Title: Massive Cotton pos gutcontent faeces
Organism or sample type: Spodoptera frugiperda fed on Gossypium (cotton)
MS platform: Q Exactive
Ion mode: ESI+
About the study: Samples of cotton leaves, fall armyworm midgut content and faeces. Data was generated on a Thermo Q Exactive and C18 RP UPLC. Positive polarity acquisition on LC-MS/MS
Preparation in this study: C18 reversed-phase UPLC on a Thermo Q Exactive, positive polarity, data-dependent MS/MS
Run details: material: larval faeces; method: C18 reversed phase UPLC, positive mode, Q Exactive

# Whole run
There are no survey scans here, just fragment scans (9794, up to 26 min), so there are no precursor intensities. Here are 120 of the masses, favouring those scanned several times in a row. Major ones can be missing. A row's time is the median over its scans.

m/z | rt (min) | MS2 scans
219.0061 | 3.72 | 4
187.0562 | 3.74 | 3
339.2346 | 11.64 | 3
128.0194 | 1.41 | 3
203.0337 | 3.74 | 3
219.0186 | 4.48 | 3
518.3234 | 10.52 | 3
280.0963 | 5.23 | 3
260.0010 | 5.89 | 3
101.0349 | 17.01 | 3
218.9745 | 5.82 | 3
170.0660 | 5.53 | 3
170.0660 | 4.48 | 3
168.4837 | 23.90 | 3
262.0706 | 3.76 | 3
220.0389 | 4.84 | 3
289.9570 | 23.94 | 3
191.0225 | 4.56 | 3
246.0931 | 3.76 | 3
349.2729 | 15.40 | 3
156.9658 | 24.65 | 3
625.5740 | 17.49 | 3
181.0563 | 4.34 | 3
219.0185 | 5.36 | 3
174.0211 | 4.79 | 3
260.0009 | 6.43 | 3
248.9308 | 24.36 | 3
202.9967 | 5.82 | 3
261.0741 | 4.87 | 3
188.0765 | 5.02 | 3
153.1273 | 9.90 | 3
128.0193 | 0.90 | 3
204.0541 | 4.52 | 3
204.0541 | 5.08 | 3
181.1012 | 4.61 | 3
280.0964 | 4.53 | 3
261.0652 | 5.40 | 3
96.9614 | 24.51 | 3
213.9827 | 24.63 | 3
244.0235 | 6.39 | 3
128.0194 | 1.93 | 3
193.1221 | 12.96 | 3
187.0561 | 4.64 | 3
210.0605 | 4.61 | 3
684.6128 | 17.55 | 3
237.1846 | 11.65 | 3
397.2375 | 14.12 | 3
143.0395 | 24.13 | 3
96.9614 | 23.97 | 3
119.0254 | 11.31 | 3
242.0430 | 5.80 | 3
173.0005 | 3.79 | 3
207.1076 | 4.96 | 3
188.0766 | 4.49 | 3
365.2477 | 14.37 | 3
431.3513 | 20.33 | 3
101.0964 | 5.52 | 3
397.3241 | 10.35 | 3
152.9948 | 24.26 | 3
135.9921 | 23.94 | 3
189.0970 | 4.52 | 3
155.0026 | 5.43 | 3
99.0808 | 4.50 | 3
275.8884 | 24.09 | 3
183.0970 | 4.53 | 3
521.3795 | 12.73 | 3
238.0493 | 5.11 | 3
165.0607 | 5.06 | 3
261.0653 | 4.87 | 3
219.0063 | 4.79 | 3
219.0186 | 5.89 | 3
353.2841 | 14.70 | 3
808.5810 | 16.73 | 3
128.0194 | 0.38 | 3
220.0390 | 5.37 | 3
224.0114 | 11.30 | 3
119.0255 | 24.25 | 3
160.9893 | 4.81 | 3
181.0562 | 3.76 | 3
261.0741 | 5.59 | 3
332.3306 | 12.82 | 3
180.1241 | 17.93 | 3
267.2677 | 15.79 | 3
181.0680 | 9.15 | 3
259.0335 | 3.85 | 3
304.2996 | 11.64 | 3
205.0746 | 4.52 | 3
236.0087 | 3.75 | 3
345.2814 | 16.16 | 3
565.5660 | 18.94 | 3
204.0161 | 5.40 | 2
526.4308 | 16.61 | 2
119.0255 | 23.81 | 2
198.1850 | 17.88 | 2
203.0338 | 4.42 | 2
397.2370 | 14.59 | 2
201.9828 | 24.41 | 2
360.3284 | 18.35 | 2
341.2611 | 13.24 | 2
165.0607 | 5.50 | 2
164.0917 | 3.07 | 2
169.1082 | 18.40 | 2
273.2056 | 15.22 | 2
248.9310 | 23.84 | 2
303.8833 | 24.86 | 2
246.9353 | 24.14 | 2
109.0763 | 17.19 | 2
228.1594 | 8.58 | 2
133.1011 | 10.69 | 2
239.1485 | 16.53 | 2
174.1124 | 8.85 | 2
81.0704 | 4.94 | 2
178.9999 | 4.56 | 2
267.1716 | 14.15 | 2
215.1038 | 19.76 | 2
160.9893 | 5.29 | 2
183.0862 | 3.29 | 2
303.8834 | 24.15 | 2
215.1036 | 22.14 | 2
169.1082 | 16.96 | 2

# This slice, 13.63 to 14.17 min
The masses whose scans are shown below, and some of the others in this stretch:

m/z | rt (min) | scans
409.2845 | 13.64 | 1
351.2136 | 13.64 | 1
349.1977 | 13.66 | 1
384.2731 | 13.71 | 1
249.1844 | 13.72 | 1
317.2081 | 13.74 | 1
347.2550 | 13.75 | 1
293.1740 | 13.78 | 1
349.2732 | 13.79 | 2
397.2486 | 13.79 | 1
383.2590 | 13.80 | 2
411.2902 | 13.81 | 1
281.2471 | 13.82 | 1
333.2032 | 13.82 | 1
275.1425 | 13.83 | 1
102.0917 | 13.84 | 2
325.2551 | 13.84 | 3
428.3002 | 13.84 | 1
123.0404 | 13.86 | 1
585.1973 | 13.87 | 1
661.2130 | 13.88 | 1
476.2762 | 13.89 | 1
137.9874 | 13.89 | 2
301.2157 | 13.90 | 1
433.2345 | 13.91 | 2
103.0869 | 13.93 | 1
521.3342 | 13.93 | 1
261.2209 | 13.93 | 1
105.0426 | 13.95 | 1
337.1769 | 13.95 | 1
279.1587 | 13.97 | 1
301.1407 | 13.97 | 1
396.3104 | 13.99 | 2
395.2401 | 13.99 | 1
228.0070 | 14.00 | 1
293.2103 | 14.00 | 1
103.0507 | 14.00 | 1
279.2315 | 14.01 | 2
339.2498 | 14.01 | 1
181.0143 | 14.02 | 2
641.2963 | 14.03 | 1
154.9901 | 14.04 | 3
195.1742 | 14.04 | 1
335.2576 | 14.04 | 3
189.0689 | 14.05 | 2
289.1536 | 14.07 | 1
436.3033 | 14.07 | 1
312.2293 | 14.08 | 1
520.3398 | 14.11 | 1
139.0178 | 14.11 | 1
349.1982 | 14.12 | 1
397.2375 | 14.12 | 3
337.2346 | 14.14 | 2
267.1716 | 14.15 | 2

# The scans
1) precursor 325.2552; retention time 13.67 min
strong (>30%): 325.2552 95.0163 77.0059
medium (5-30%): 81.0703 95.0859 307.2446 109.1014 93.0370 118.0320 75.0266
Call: Fragments with one fitting formula: 109.1014 C8H13+, 95.0859 C7H11+, 81.0703 C6H9+.

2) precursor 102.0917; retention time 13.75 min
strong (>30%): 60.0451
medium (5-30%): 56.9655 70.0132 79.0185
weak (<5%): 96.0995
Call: Losses from the precursor: C3H6 to 60.0451. Fragments with one fitting formula: 60.0451 C2H6NO+. Tentative formulas, best first: C5H12NO+, score 0.10.

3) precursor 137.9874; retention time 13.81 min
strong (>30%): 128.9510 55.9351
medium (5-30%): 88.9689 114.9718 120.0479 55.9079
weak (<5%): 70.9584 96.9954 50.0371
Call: Likely inorganic or metal-containing ion. Estimated probability 0.80.

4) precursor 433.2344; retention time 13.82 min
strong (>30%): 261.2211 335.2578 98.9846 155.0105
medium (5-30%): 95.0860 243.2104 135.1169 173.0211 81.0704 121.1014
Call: Likely formula C21H37O7P ([M+H]+, ion C21H38O7P+). Estimated probability 0.91. Likely class: Glycerophospholipids.
Fragment ions:
m/z 335.2578 C21H35O3+ (loss of H3PO4)
m/z 261.2211 C18H29O+ (loss of C3H9O6P)
m/z 173.0211 C3H10O6P+
m/z 155.0105 C3H8O5P+
m/z 135.1169 C10H15+
m/z 121.1014 C9H13+
m/z 98.9846 H4O4P+
m/z 95.0860 C7H11+
m/z 81.0704 C6H9+

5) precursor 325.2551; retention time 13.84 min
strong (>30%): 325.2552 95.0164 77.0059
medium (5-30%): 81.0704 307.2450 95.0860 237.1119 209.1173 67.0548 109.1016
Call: Losses from the precursor: H2O to 307.2450. Fragments with one fitting formula: 109.1016 C8H13+, 95.0860 C7H11+, 81.0704 C6H9+, 67.0548 C5H7+.

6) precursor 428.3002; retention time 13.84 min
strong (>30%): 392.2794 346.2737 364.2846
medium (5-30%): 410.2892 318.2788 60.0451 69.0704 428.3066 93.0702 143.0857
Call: Tentative composition C23H42NO6+. Estimated probability 0.89.
Fragment ions:
m/z 428.3066 C23H42NO6+ precursor
m/z 392.2794 C23H38NO4+ (loss of 2 H2O)
m/z 364.2846 C22H38NO3+ (loss of CH2O2 + H2O)
m/z 318.2788 C21H36NO+ (loss of C2H6O5)
m/z 143.0857 C11H11+
m/z 93.0702 C7H9+
m/z 69.0704 C5H9+
m/z 60.0451 C2H6NO+

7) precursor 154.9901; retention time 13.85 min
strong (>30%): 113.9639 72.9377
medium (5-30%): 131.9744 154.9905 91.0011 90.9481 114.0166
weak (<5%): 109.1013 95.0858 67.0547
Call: Likely inorganic or metal-containing ion. Estimated probability 0.80.

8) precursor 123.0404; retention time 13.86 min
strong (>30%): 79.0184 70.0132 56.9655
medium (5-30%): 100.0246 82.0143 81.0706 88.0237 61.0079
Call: Likely magnesium adduct ion: MgC4H7N2O+. Estimated probability 0.75.

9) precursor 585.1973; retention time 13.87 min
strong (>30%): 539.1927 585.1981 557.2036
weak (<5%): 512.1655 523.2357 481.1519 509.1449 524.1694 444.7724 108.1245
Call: Losses from the precursor: CO to 557.2036, CH2O2 to 539.1927. Tentative formulas, best first: C30H33O12+, score 0.75. The first would be C30H32O12 as [M+H]+. Under C30H33O12+: assigned product ions: 557.2036 C29H33O11+, 539.1927 C29H31O10+.

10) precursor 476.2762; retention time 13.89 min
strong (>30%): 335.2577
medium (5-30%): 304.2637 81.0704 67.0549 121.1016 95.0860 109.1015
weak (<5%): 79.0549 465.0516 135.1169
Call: lysophosphatidylethanolamine; LPE 18:3; C23H42NO7P; [M+H]+. Double-bond position and branching are not determined.
Fragment ions:
m/z 335.2577 C21H35O3+ (loss of C2H8NO4P)
m/z 304.2637 C20H34NO+ (loss of C3H9O6P)
m/z 135.1169 C10H15+
m/z 121.1016 C9H13+
m/z 109.1015 C8H13+
m/z 95.0860 C7H11+
m/z 81.0704 C6H9+
m/z 79.0549 C6H7+
m/z 67.0549 C5H7+

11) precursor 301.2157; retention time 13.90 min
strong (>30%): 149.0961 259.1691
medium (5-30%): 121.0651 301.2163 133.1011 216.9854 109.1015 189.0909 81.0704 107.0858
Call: Likely formula C20H28O2 ([M+H]+, ion C20H29O2+). Estimated probability 0.83.
Fragment ions:
m/z 301.2163 C20H29O2+ precursor
m/z 259.1691 C17H23O2+ (loss of C3H6)
m/z 189.0909 C12H13O2+ (loss of C8H16)
m/z 149.0961 C10H13O+ (loss of C10H16O)
m/z 133.1011 C10H13+ (loss of C10H16O2)
m/z 121.0651 C8H9O+ (loss of C12H20O)
m/z 109.1015 C8H13+ (loss of C12H16O2)
m/z 107.0858 C8H11+ (loss of C12H18O2)
m/z 81.0704 C6H9+

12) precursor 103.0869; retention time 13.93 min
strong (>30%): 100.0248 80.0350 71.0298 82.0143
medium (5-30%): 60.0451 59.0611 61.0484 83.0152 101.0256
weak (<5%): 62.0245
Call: Tentative composition C4H11N2O+. This ion alone may not settle the call. Some main peaks are unassigned, so the spectrum may be mixed.

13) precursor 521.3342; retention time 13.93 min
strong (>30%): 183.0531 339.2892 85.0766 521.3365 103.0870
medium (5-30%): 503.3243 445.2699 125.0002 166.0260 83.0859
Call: Losses from the precursor: H2O to 503.3243. Fragments with one fitting formula: 103.0870 C4H11N2O+, 85.0766 C4H9N2+, 83.0859 C6H11+.

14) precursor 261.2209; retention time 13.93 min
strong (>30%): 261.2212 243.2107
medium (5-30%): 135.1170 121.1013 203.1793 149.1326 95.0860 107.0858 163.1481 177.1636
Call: Ion formula C18H29O+; adduct and structure open. Estimated probability 1.00.
Fragment ions:
m/z 261.2212 C18H29O+ precursor
m/z 243.2107 C18H27+ (loss of H2O)
m/z 203.1793 C15H23+ (loss of C3H6O)
m/z 177.1636 C13H21+ (loss of C5H8O)
m/z 163.1481 C12H19+ (loss of C6H10O)
m/z 149.1326 C11H17+ (loss of C7H12O)
m/z 135.1170 C10H15+ (loss of C8H14O)
m/z 121.1013 C9H13+ (loss of C9H16O)
m/z 107.0858 C8H11+ (loss of C10H18O)
m/z 95.0860 C7H11+ (loss of C11H18O)

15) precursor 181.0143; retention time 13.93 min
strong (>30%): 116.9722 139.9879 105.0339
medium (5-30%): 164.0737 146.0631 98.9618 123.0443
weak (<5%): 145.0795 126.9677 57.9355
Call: Likely inorganic or metal-containing ion. Estimated probability 0.80.

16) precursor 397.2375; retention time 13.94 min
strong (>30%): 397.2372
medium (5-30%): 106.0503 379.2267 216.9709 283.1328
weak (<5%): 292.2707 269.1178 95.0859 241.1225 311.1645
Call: Tentative composition C25H33O4+. Estimated probability 0.61.
Fragment ions:
m/z 397.2372 C25H33O4+ precursor
m/z 379.2267 C25H31O3+ (loss of H2O)
m/z 311.1645 C20H23O3+ (loss of C5H10O)
m/z 283.1328 C18H19O3+ (loss of C7H14O)
m/z 269.1178 C17H17O3+ (loss of C8H16O)
m/z 241.1225 C16H17O2+ (loss of C9H16O2)
m/z 95.0859 C7H11+

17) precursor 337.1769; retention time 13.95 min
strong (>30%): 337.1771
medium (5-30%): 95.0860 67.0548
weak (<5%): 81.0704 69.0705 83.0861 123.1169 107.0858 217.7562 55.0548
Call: Tentatively CC(C)c1ccc2c(c1)C(=O)CC1C(C)(C(=O)O)CCCC21C (C20H26O3, [M+Na]+). This ion alone may not settle the call. Estimated probability 0.51.
Fragment ions:
m/z 337.1771 C20H26NaO3+ precursor
m/z 123.1169 C9H15+
m/z 107.0858 C8H11+
m/z 95.0860 C7H11+
m/z 83.0861 C6H11+
m/z 81.0704 C6H9+
m/z 69.0705 C5H9+
m/z 67.0548 C5H7+
m/z 55.0548 C4H7+

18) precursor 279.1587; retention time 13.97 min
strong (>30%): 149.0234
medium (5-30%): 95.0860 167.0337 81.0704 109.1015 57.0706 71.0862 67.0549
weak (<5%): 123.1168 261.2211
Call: Likely formula C16H22O4 ([M+H]+, ion C16H23O4+). Estimated probability 0.95. Likely class: Benzene and substituted derivatives.
Fragment ions:
m/z 167.0337 C8H7O4+ (loss of C8H16)
m/z 149.0234 C8H5O3+ (loss of C8H18O)
m/z 123.1168 C9H15+ (loss of C7H8O4)
m/z 109.1015 C8H13+ (loss of C8H10O4)
m/z 95.0860 C7H11+ (loss of C9H12O4)
m/z 81.0704 C6H9+ (loss of C10H14O4)
m/z 71.0862 C5H11+
m/z 67.0549 C5H7+
m/z 57.0706 C4H9+

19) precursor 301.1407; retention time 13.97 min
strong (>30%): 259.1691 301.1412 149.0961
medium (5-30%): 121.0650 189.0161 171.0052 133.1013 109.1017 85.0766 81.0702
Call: Comes out with scan 18, and together they fit one molecule, C16H22O4, as [M+H]+ there and [M+Na]+ here. So this ion is probably C16H22NaO4+.

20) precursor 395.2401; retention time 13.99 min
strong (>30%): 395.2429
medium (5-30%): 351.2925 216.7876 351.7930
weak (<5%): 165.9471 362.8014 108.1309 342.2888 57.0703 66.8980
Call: Fragments with one fitting formula: 57.0703 C4H9+.

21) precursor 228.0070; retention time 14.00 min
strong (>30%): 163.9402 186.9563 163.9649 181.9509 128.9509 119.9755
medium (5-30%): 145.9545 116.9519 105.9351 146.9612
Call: Likely inorganic or metal-containing ion. Estimated probability 0.80.

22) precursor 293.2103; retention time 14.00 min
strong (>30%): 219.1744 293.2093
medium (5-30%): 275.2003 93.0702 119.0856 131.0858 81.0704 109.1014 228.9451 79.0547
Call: Ion formula C18H29O3+; adduct and structure open. Estimated probability 1.00.
Fragment ions:
m/z 293.2093 C18H29O3+ precursor
m/z 275.2003 C18H27O2+ (loss of H2O)
m/z 219.1744 C15H23O+ (loss of C3H6O2)
m/z 131.0858 C10H11+ (loss of C8H18O3)
m/z 119.0856 C9H11+ (loss of C9H18O3)
m/z 109.1014 C8H13+ (loss of C10H16O3)
m/z 93.0702 C7H9+
m/z 81.0704 C6H9+
m/z 79.0547 C6H7+

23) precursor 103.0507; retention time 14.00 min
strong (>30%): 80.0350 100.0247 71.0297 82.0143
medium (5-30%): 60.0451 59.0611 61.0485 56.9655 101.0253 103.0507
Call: Losses from the precursor: HNCO to 60.0451, CO2 to 59.0611. Fragments with one fitting formula: 60.0451 C2H6NO+, 59.0611 C2H7N2+.

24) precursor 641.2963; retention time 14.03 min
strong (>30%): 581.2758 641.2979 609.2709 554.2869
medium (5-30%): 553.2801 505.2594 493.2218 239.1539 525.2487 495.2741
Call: Losses from the precursor: CH4O to 609.2709, C2H4O2 to 581.2758.

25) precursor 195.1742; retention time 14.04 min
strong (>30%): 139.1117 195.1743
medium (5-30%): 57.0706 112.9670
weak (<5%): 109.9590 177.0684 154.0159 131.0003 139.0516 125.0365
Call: Likely formula C13H22O ([M+H]+, ion C13H23O+). Estimated probability 0.78.
Fragment ions:
m/z 195.1743 C13H23O+ precursor
m/z 139.1117 C9H15O+ (loss of C4H8)
m/z 57.0706 C4H9+ (loss of C9H14O)

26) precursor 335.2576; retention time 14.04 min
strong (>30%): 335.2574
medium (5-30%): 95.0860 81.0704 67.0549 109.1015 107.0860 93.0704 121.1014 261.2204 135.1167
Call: Ion formula C21H35O3+; adduct and structure open. Estimated probability 1.00.
Fragment ions:
m/z 335.2574 C21H35O3+ precursor
m/z 135.1167 C10H15+
m/z 121.1014 C9H13+
m/z 109.1015 C8H13+
m/z 107.0860 C8H11+
m/z 95.0860 C7H11+
m/z 93.0704 C7H9+
m/z 81.0704 C6H9+
m/z 67.0549 C5H7+

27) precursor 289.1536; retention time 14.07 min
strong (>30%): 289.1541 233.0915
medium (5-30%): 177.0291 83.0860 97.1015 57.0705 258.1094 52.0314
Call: Likely Triisobutyl phosphate, CC(C)COP(=O)(OCC(C)C)OCC(C)C (C12H27O4P, [M+Na]+). Estimated probability 0.84.
Possible structures for C12H27O4P [M+Na]+ (probability):
Triisobutyl phosphate, CC(C)COP(=O)(OCC(C)C)OCC(C)C 0.84
none of these 0.16
Fragment ions:
m/z 289.1541 C12H27NaO4P+ precursor
m/z 233.0915 C8H19NaO4P+ (loss of C4H8)
m/z 177.0291 C4H11NaO4P+ (loss of C8H16)
m/z 97.1015 C7H13+
m/z 83.0860 C6H11+
m/z 57.0705 C4H9+ from *CC(C)C

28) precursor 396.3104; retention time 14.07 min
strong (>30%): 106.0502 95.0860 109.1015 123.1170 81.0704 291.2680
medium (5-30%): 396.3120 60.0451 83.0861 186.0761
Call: Ion formula C23H42NO4+; adduct and structure open. Estimated probability 0.99.
Fragment ions:
m/z 396.3120 C23H42NO4+ precursor
m/z 291.2680 C20H35O+ (loss of C3H7NO3)
m/z 186.0761 C8H12NO4+
m/z 123.1170 C9H15+
m/z 109.1015 C8H13+
m/z 106.0502 C3H8NO3+
m/z 95.0860 C7H11+
m/z 83.0861 C6H11+
m/z 81.0704 C6H9+
m/z 60.0451 C2H6NO+

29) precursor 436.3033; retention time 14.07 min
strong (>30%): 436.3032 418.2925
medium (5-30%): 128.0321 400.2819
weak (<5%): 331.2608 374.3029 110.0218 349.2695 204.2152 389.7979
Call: Likely formula C23H43NO5 ([M+Na]+, ion C23H43NNaO5+). Estimated probability 0.82.
Fragment ions:
m/z 436.3032 C23H43NNaO5+ precursor
m/z 418.2925 C23H41NNaO4+ (loss of H2O)
m/z 331.2608 C20H36NaO2+ (loss of C3H7NO3)
m/z 128.0321 C3H7NNaO3+

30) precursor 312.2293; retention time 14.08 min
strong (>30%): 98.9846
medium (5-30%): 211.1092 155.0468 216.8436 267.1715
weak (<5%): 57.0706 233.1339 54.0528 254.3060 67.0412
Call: Likely formula C14H31O4P ([M+NH4]+, ion C14H35NO4P+). Estimated probability 0.72.
Possible structures for C14H31O4P [M+NH4]+ (probability):
dibutyl hexyl phosphate, CCCCCCOP(=O)(OCCCC)OCCCC 0.11
butyl ethyl octyl phosphate, CCCCCCCCOP(=O)(OCC)OCCCC 0.04
none of these 0.85
Fragment ions:
m/z 211.1092 C8H20O4P+ (loss of C6H15N)
m/z 155.0468 C4H12O4P+ (loss of C10H23N)
m/z 98.9846 H4O4P+

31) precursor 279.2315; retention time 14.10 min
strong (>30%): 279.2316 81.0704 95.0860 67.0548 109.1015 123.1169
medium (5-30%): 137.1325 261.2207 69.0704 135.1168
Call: Ion formula C18H31O2+; adduct and structure open. Estimated probability 1.00. Likely class: Fatty Acyls.
Fragment ions:
m/z 279.2316 C18H31O2+ precursor
m/z 137.1325 C10H17+ (loss of C8H14O2)
m/z 135.1168 C10H15+ (loss of C8H16O2)
m/z 123.1169 C9H15+ (loss of C9H16O2)
m/z 109.1015 C8H13+ (loss of C10H18O2)
m/z 95.0860 C7H11+ (loss of C11H20O2)
m/z 81.0704 C6H9+ (loss of C12H22O2)
m/z 69.0704 C5H9+
m/z 67.0548 C5H7+

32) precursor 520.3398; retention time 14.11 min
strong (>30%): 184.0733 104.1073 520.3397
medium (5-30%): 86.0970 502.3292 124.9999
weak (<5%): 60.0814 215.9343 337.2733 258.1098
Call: Fragments are those of a lysophosphatidylcholine. Mass fits LPC 18:2, C26H50NO7P, as [M+H]+.
Fragment ions:
m/z 520.3397 C26H51NO7P+ precursor
m/z 502.3292 C26H49NO6P+ (loss of H2O)
m/z 184.0733 C5H15NO4P+
m/z 124.9999 C2H6O4P+
m/z 104.1073 C5H14NO+
m/z 86.0970 C5H12N+
m/z 60.0814 C3H10N+

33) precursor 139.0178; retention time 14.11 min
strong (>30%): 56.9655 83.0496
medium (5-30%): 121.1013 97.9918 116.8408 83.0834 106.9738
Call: No annotation.

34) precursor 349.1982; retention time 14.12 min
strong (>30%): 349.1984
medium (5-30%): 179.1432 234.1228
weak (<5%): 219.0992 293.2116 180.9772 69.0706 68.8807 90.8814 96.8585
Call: Fragments with one fitting formula: 69.0706 C5H9+. Tentative formulas, best first: C18H30NaO5+, score 0.13.

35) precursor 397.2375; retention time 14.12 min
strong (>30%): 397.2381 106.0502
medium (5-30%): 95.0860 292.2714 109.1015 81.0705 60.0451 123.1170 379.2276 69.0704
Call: Tentative composition C25H33O4+. This scan alone may not settle the call.

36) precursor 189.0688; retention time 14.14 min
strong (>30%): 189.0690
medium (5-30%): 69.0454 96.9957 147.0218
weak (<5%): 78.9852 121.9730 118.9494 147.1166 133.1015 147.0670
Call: Losses from the precursor: C3H6 to 147.0218. Fragments with one fitting formula: 69.0454 C3H5N2+.

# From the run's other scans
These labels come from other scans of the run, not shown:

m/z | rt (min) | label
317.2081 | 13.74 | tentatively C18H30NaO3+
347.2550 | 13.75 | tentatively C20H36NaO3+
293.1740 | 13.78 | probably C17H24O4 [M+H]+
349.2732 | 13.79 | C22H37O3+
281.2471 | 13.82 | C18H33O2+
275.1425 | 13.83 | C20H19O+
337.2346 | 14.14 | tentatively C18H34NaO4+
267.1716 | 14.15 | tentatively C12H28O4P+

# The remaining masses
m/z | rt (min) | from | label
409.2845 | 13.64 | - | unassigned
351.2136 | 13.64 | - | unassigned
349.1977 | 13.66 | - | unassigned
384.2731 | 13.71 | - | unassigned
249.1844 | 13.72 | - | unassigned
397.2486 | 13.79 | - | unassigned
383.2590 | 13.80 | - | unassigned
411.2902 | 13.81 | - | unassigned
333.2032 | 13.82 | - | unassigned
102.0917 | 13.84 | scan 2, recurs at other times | unassigned (perhaps background, or a peak's tail)
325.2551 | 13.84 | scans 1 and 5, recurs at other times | unassigned (perhaps background, or a peak's tail)
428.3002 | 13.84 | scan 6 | tentatively C23H42NO6+
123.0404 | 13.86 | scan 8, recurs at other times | probably a magnesium adduct ion (perhaps background, or a peak's tail)
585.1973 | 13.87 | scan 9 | unassigned
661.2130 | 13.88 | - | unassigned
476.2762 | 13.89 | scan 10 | LPE 18:3, C23H42NO7P [M+H]+
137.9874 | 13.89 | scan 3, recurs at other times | probably an inorganic or metal-containing ion (perhaps background, or a peak's tail)
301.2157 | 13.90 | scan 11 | probably C20H28O2 [M+H]+
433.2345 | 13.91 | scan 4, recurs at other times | probably C21H37O7P [M+H]+ (perhaps background, or a peak's tail)
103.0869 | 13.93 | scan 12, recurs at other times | tentatively C4H11N2O+ (the spectrum may be mixed) (perhaps background, or a peak's tail)
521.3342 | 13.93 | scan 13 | unassigned
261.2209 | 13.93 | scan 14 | C18H29O+
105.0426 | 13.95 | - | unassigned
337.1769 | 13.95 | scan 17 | tentatively CC(C)c1ccc2c(c1)C(=O)CC1C(C)(C(=O)O)CCCC21C, C20H26O3 [M+Na]+
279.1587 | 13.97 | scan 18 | probably C16H22O4 [M+H]+
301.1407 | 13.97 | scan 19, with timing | probably [M+Na]+ of the molecule that gives 279.1587 (C16H22O4)
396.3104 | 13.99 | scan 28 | C23H42NO4+
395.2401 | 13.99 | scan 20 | unassigned
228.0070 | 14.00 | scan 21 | probably an inorganic or metal-containing ion
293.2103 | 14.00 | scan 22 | C18H29O3+
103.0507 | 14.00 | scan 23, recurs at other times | unassigned (perhaps background, or a peak's tail)
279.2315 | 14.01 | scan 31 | C18H31O2+
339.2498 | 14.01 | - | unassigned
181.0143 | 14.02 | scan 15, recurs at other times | probably an inorganic or metal-containing ion (perhaps background, or a peak's tail)
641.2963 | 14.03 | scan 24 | unassigned
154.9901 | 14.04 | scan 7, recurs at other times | probably an inorganic or metal-containing ion (perhaps background, or a peak's tail)
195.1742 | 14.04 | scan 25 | probably C13H22O [M+H]+
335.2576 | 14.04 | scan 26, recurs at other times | C21H35O3+ (perhaps background, or a peak's tail)
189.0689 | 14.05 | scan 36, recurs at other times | unassigned (perhaps background, or a peak's tail)
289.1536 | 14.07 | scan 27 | likely Triisobutyl phosphate, C12H27O4P [M+Na]+, usually a lab contaminant
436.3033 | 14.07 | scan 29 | probably C23H43NO5 [M+Na]+
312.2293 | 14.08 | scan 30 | probably C14H31O4P [M+NH4]+
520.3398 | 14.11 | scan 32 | LPC 18:2, C26H50NO7P [M+H]+
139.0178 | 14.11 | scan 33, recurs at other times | unassigned (perhaps background, or a peak's tail)
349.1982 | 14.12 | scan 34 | unassigned
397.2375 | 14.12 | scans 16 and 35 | tentatively C25H33O4+

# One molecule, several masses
- At 13.97 min, 2 masses probably come from one molecule, C16H22O4: 279.1587 [M+H]+ and 301.1407 [M+Na]+.